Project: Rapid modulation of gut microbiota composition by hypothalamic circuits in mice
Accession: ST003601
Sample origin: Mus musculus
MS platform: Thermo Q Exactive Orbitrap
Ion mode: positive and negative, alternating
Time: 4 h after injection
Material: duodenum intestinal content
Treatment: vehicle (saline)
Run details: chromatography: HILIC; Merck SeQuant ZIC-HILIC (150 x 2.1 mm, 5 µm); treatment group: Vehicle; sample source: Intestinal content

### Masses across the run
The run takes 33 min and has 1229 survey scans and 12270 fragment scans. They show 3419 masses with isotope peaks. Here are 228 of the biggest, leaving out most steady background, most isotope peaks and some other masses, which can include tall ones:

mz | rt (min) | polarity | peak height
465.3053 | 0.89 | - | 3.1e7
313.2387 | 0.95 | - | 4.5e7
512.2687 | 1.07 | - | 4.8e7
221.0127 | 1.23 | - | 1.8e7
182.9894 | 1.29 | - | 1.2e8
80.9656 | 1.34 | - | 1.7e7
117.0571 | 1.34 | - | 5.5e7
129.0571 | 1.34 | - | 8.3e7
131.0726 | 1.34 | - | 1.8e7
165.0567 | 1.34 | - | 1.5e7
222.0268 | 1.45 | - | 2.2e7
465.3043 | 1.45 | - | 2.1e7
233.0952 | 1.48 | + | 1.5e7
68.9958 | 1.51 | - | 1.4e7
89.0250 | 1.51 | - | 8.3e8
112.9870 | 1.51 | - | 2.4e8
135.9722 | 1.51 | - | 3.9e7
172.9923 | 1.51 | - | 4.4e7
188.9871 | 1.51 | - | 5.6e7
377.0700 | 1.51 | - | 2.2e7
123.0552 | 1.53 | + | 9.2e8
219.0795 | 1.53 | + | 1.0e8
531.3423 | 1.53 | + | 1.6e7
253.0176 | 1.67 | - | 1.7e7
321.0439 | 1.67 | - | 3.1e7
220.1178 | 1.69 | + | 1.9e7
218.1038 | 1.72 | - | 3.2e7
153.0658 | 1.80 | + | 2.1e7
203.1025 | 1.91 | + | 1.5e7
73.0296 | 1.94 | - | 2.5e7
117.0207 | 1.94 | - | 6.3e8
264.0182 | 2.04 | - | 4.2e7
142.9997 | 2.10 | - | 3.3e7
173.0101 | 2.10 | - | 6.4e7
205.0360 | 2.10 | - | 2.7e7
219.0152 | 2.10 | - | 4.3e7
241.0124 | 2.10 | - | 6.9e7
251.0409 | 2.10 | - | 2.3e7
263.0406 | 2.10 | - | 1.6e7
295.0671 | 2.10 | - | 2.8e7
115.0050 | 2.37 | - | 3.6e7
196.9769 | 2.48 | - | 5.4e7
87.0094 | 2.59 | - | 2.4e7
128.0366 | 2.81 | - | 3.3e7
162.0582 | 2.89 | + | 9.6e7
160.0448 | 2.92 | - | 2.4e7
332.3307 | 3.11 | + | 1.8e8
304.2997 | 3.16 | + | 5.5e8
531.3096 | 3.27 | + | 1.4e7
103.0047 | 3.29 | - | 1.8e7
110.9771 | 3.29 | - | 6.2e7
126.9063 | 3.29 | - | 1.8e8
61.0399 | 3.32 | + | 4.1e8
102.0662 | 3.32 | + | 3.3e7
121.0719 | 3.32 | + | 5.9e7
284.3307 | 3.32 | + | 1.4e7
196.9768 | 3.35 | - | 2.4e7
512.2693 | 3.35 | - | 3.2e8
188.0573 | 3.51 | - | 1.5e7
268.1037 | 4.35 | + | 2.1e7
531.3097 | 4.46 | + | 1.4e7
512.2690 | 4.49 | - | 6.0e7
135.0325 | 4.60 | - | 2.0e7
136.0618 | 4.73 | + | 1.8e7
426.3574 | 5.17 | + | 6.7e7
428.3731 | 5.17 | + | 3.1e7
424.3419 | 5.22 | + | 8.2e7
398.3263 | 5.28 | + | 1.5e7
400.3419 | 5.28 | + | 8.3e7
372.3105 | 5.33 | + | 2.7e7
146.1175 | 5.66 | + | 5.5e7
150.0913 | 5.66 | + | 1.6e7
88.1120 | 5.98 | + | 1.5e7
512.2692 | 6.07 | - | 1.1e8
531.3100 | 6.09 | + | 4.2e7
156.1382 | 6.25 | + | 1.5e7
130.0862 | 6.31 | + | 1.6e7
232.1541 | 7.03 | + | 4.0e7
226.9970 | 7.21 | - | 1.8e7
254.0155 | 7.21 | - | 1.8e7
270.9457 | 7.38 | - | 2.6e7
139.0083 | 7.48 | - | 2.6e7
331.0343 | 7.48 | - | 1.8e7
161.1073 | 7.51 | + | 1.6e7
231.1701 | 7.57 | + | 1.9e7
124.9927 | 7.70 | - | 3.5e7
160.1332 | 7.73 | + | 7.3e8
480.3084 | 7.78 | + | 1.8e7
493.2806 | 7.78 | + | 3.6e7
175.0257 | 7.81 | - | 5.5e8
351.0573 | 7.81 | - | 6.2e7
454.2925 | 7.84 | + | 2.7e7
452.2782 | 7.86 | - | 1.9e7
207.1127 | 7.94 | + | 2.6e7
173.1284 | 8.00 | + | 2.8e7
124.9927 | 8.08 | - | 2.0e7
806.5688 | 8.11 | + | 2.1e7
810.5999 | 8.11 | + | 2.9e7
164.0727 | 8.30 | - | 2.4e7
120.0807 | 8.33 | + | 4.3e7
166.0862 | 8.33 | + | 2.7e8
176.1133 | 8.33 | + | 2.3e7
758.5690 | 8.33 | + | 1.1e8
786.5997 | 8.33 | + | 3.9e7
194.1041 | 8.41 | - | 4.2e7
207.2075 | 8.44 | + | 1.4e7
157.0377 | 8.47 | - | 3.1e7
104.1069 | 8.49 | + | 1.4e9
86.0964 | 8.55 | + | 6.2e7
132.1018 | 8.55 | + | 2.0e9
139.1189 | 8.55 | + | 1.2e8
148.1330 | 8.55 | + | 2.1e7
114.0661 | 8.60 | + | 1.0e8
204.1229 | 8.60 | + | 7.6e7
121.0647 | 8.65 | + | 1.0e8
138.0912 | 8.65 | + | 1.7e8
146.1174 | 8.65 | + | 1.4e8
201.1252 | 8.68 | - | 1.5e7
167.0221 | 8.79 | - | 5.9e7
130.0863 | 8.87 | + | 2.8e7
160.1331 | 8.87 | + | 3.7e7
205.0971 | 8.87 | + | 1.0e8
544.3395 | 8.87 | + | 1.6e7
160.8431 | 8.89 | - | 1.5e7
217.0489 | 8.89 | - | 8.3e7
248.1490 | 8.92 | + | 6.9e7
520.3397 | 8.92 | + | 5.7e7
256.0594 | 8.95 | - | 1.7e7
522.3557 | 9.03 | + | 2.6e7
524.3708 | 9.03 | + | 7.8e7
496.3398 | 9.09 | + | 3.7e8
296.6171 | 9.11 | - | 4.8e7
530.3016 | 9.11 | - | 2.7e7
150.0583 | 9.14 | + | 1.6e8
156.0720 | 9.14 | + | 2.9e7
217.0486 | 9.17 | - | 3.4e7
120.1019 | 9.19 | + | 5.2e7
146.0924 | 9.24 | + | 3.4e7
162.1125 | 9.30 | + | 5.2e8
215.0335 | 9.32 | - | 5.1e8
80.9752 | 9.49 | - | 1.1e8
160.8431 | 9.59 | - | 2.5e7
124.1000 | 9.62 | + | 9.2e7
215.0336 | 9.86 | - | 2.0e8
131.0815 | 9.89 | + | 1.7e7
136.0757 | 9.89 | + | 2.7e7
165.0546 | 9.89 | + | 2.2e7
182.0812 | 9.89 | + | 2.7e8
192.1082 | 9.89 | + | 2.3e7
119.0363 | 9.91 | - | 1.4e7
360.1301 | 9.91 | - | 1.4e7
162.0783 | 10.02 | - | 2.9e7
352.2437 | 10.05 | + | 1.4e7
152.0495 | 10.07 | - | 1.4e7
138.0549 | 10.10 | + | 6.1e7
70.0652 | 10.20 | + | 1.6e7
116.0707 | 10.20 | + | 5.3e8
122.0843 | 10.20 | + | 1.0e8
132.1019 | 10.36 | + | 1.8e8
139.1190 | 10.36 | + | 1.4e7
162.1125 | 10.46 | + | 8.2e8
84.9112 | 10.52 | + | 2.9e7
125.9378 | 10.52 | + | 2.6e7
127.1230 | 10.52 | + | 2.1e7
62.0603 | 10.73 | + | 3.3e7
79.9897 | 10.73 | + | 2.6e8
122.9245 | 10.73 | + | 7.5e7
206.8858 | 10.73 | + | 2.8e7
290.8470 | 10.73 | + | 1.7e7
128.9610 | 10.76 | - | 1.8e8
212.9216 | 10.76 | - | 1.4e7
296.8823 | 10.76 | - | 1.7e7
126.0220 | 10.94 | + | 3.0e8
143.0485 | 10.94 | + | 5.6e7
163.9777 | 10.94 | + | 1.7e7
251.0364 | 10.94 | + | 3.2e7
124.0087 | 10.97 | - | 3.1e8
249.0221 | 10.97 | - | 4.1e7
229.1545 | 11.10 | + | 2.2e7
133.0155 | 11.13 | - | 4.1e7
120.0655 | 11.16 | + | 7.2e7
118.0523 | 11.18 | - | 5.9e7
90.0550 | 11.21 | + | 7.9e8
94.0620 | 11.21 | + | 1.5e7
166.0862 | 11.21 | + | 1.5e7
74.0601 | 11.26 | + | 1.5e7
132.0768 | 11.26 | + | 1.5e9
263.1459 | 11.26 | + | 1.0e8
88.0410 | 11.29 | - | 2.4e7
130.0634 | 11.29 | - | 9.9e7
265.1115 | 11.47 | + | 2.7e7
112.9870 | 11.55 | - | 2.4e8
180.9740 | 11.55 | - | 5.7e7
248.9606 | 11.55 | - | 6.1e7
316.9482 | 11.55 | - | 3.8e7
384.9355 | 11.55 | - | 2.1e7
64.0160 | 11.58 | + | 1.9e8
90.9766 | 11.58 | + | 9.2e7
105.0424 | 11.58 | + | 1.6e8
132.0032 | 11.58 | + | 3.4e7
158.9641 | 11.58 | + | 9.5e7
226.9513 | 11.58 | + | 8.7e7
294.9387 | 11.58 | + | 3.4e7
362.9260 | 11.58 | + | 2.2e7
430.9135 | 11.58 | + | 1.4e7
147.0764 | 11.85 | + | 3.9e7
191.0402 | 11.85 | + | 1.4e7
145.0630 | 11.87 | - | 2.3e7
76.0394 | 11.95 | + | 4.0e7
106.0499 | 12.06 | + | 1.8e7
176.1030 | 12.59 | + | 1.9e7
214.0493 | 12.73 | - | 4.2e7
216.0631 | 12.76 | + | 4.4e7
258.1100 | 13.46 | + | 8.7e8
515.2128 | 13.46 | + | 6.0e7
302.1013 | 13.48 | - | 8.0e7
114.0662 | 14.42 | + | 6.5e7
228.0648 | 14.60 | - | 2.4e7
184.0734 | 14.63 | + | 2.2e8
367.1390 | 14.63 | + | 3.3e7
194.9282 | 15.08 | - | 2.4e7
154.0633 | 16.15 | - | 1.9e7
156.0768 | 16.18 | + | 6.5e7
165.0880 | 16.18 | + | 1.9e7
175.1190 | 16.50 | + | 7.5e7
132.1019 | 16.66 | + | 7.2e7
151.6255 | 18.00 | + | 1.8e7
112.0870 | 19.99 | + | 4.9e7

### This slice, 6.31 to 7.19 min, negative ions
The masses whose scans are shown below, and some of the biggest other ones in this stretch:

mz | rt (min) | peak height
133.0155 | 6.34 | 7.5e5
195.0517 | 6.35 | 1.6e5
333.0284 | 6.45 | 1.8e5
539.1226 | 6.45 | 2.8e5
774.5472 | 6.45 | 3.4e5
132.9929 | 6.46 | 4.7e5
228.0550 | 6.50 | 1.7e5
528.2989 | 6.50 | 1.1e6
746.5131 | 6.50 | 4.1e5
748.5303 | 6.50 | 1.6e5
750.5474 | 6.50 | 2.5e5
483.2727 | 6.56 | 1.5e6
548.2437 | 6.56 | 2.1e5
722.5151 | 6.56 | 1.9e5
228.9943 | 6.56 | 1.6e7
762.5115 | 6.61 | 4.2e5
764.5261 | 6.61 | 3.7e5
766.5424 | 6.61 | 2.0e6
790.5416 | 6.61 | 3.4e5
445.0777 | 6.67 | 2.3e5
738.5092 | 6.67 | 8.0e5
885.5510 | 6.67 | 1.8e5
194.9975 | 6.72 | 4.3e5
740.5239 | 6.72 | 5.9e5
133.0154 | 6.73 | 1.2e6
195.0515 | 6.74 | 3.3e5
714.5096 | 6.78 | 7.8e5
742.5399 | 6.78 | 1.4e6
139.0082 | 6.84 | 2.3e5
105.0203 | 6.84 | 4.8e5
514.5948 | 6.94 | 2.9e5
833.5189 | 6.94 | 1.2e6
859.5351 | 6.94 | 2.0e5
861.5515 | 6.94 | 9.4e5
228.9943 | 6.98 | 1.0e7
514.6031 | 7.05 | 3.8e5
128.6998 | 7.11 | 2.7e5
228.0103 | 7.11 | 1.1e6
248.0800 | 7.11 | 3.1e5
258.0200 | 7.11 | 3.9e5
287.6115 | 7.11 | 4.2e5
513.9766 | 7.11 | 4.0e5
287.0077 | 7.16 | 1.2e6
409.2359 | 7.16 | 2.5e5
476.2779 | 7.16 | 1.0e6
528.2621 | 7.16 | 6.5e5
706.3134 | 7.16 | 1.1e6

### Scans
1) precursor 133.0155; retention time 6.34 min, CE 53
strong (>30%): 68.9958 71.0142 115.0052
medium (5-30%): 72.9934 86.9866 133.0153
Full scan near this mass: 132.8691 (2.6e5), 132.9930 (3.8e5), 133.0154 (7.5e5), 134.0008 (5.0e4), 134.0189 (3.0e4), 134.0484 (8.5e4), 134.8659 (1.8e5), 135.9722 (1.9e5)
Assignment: Best ion formula, uncertain: C5HN4O-. This scan alone may not settle the call. Some main peaks are unassigned, so the spectrum may be mixed.

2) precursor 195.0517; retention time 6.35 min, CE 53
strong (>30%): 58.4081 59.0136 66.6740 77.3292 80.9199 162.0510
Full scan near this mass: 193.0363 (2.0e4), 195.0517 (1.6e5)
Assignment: Best ion formula, uncertain: C6H11O7-. This scan alone may not settle the call. Some main peaks are unassigned, so the spectrum may be mixed.

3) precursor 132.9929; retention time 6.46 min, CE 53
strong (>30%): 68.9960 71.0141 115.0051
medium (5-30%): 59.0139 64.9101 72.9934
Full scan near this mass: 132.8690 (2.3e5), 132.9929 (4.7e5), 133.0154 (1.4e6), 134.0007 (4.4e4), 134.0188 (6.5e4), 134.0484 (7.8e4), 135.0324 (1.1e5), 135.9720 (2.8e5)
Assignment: By mass alone: 71.0141 C3H3O2-, 59.0139 C2H3O2-. No formula scored well. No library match. The spectrum may be mixed.

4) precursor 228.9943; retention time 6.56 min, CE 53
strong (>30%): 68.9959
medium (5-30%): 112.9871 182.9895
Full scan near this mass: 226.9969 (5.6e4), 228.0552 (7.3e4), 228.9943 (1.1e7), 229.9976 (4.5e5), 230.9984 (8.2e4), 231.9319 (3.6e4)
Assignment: Best ion formula, uncertain: C4H3F6O4-.
Fragment ions:
  68.9959 = CF3-
  182.9895 = C3HF6O2- (loss of CH2O2)

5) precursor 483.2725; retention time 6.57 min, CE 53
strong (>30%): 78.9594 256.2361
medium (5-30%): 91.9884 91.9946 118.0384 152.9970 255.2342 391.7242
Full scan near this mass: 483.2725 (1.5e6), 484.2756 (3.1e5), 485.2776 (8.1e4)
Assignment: Tentatively the lipid LPG 16:0 (C22H45O9P, [M-H]-).
Fragment ions:
  78.9594 = O3P-
  255.2342 = C16H31O2-

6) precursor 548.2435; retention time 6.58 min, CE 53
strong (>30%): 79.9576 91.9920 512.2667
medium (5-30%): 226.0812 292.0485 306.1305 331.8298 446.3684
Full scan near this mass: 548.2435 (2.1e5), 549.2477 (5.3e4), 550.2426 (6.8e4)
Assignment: Best ion formula, uncertain: C26H43ClNO7S-. This ion alone may not settle the call.

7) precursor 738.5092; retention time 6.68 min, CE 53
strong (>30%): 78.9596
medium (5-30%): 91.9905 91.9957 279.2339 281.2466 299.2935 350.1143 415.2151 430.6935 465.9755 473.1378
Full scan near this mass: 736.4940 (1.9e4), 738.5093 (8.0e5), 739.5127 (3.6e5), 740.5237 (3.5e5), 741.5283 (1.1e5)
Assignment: Best ion formula, uncertain: C41H73NO8P-. This scan alone may not settle the call.
Fragment ions:
  78.9596 = O3P-
  279.2339 = C18H31O2-

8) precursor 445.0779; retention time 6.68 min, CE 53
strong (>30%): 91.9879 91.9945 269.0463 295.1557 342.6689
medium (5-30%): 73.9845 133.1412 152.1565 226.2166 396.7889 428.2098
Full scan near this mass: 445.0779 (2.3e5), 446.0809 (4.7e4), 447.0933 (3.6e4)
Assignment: Best ion formula, uncertain: C21H17O11-. Some main peaks are unassigned, so the spectrum may be mixed.

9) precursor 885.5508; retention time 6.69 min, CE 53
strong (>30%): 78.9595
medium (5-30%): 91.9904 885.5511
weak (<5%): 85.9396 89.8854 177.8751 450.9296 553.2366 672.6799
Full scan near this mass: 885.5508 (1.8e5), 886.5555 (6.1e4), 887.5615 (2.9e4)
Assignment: Probably PI 38:4, C47H83O13P, as [M-H]-. This scan alone may not settle the call.
Fragment ions:
  78.9595 = O3P-
  885.5511 = precursor

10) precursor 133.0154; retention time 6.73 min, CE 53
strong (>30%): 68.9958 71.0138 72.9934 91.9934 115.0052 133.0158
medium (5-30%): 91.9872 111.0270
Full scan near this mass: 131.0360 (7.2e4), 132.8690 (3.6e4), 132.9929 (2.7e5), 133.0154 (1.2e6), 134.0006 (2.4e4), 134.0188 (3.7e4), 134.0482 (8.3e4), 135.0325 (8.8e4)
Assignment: Best ion formula, uncertain: C5HN4O-. This scan alone may not settle the call. Some main peaks are unassigned, so the spectrum may be mixed.

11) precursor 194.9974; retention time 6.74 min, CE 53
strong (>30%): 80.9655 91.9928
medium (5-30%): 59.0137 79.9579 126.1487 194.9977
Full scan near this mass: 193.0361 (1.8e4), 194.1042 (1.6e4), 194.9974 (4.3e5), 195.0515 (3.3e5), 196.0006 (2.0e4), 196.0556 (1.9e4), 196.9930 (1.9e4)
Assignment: Likely inorganic or metal-containing ion.

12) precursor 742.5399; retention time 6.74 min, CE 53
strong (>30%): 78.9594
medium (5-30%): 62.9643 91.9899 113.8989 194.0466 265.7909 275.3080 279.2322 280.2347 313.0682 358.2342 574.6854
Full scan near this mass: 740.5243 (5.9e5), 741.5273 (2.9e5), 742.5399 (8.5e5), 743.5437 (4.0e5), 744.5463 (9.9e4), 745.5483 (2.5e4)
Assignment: Best ion formula, uncertain: C41H77NO8P-. This scan alone may not settle the call.
Fragment ions:
  78.9594 = O3P-
  194.0466 = C9H8NO4-

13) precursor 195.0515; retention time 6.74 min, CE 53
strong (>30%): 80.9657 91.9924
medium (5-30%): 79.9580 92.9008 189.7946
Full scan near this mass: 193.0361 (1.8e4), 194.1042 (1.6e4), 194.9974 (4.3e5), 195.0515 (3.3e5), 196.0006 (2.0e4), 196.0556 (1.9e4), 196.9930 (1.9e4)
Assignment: Best ion formula, uncertain: C6H11O7-. This scan alone may not settle the call. Some main peaks are unassigned, so the spectrum may be mixed. The spectrum may be mixed.

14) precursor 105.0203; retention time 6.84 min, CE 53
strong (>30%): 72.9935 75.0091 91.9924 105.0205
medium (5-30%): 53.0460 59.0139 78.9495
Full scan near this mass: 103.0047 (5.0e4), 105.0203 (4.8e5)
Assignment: Mass differences fit CH2O to 75.0091, CH4O to 72.9935, CH2O2 to 59.0139. By mass alone: 75.0091 C2H3O3-, 72.9935 C2HO3-, 59.0139 C2H3O2-. No formula scored well. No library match.

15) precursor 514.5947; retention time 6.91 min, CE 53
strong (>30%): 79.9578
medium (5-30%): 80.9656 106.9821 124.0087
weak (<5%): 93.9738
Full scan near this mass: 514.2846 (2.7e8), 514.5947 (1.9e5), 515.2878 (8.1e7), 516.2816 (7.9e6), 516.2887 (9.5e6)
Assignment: Likely inorganic or metal-containing ion. The spectrum may be mixed.

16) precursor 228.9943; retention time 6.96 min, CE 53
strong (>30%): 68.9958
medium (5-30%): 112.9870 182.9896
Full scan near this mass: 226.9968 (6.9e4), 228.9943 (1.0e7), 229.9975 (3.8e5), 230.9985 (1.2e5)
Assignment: Best ion formula, uncertain: C4H3F6O4-.
Fragment ions:
  68.9958 = CF3-
  182.9896 = C3HF6O2- (loss of CH2O2)

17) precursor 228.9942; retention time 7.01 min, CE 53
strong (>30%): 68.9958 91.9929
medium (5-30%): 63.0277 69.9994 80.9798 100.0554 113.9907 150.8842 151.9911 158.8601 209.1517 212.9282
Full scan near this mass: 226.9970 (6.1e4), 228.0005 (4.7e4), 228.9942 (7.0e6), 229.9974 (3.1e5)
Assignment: Composition C4H3F6O4-; not identified further. This scan alone may not settle the call.

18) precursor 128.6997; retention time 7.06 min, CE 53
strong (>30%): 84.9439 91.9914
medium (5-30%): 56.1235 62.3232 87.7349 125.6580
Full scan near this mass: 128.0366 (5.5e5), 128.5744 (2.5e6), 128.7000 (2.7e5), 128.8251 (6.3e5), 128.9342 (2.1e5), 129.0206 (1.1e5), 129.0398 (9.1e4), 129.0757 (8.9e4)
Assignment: Likely inorganic or metal-containing ion. This scan alone may not settle the call. The spectrum may be mixed.

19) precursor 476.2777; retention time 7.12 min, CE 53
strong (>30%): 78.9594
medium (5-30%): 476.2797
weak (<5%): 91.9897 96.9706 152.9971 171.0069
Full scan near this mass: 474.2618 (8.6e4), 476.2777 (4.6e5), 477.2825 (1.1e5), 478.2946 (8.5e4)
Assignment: Ion C23H43NO7P-, likely [M-H]- of C23H44NO7P; structure open.
Ranked candidates for C23H44NO7P [M-H]-:
  GP-NAE 18:2, CCCCCC=CCC=CCCCCCCCC(=O)NCCOP(=O)(O)OCC(O)CO (46%)
  CCCCCC=CCC=CCCCCCCCC(=O)C(CN)OP(=O)(O)OCC(O)CO (11%)
  other (43%)
Fragment ions:
  78.9594 = O3P-
  96.9706 = H2O4P-
  476.2797 = precursor

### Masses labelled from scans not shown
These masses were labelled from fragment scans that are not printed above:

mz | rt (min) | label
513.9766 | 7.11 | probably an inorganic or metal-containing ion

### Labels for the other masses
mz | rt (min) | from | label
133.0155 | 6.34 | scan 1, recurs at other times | tentatively C5HN4O- (the spectrum may be mixed) (perhaps background, or a peak's tail)
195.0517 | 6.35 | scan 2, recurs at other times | tentatively C6H11O7- (the spectrum may be mixed) (perhaps background, or a peak's tail)
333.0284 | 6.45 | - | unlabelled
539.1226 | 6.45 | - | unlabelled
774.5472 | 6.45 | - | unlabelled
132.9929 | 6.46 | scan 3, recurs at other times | unlabelled (perhaps background, or a peak's tail)
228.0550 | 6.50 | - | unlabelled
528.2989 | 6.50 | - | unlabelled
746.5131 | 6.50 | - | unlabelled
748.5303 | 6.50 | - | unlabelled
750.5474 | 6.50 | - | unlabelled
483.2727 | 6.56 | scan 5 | tentatively LPG 16:0, C22H45O9P [M-H]-
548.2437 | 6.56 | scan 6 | tentatively C26H43ClNO7S-
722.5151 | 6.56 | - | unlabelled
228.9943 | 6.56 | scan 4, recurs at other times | tentatively C4H3F6O4- (perhaps background, or a peak's tail)
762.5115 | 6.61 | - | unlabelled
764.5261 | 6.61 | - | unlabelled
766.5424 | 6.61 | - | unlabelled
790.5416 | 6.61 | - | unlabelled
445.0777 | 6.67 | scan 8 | tentatively C21H17O11- (the spectrum may be mixed)
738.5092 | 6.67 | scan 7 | tentatively C41H73NO8P-
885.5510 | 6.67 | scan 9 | likely PI 38:4, C47H83O13P [M-H]-
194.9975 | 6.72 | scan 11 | probably an inorganic or metal-containing ion
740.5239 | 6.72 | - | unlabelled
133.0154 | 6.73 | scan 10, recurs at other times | tentatively C5HN4O- (the spectrum may be mixed) (perhaps background, or a peak's tail)
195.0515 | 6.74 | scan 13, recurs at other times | tentatively C6H11O7- (the spectrum may be mixed) (perhaps background, or a peak's tail)
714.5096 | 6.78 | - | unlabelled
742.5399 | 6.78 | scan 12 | tentatively C41H77NO8P-
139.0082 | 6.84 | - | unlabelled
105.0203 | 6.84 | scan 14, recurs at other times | unlabelled (perhaps background, or a peak's tail)
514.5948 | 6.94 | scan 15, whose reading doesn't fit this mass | unlabelled
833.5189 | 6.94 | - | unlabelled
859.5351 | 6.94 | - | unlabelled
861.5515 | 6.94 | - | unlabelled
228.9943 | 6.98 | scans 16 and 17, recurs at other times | tentatively C4H3F6O4- (perhaps background, or a peak's tail)
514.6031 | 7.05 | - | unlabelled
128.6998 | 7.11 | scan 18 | probably an inorganic or metal-containing ion
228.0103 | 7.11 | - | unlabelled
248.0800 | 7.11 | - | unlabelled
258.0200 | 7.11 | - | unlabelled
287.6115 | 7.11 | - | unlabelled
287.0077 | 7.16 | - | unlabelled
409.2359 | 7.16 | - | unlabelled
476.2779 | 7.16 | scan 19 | probably C23H44NO7P [M-H]-
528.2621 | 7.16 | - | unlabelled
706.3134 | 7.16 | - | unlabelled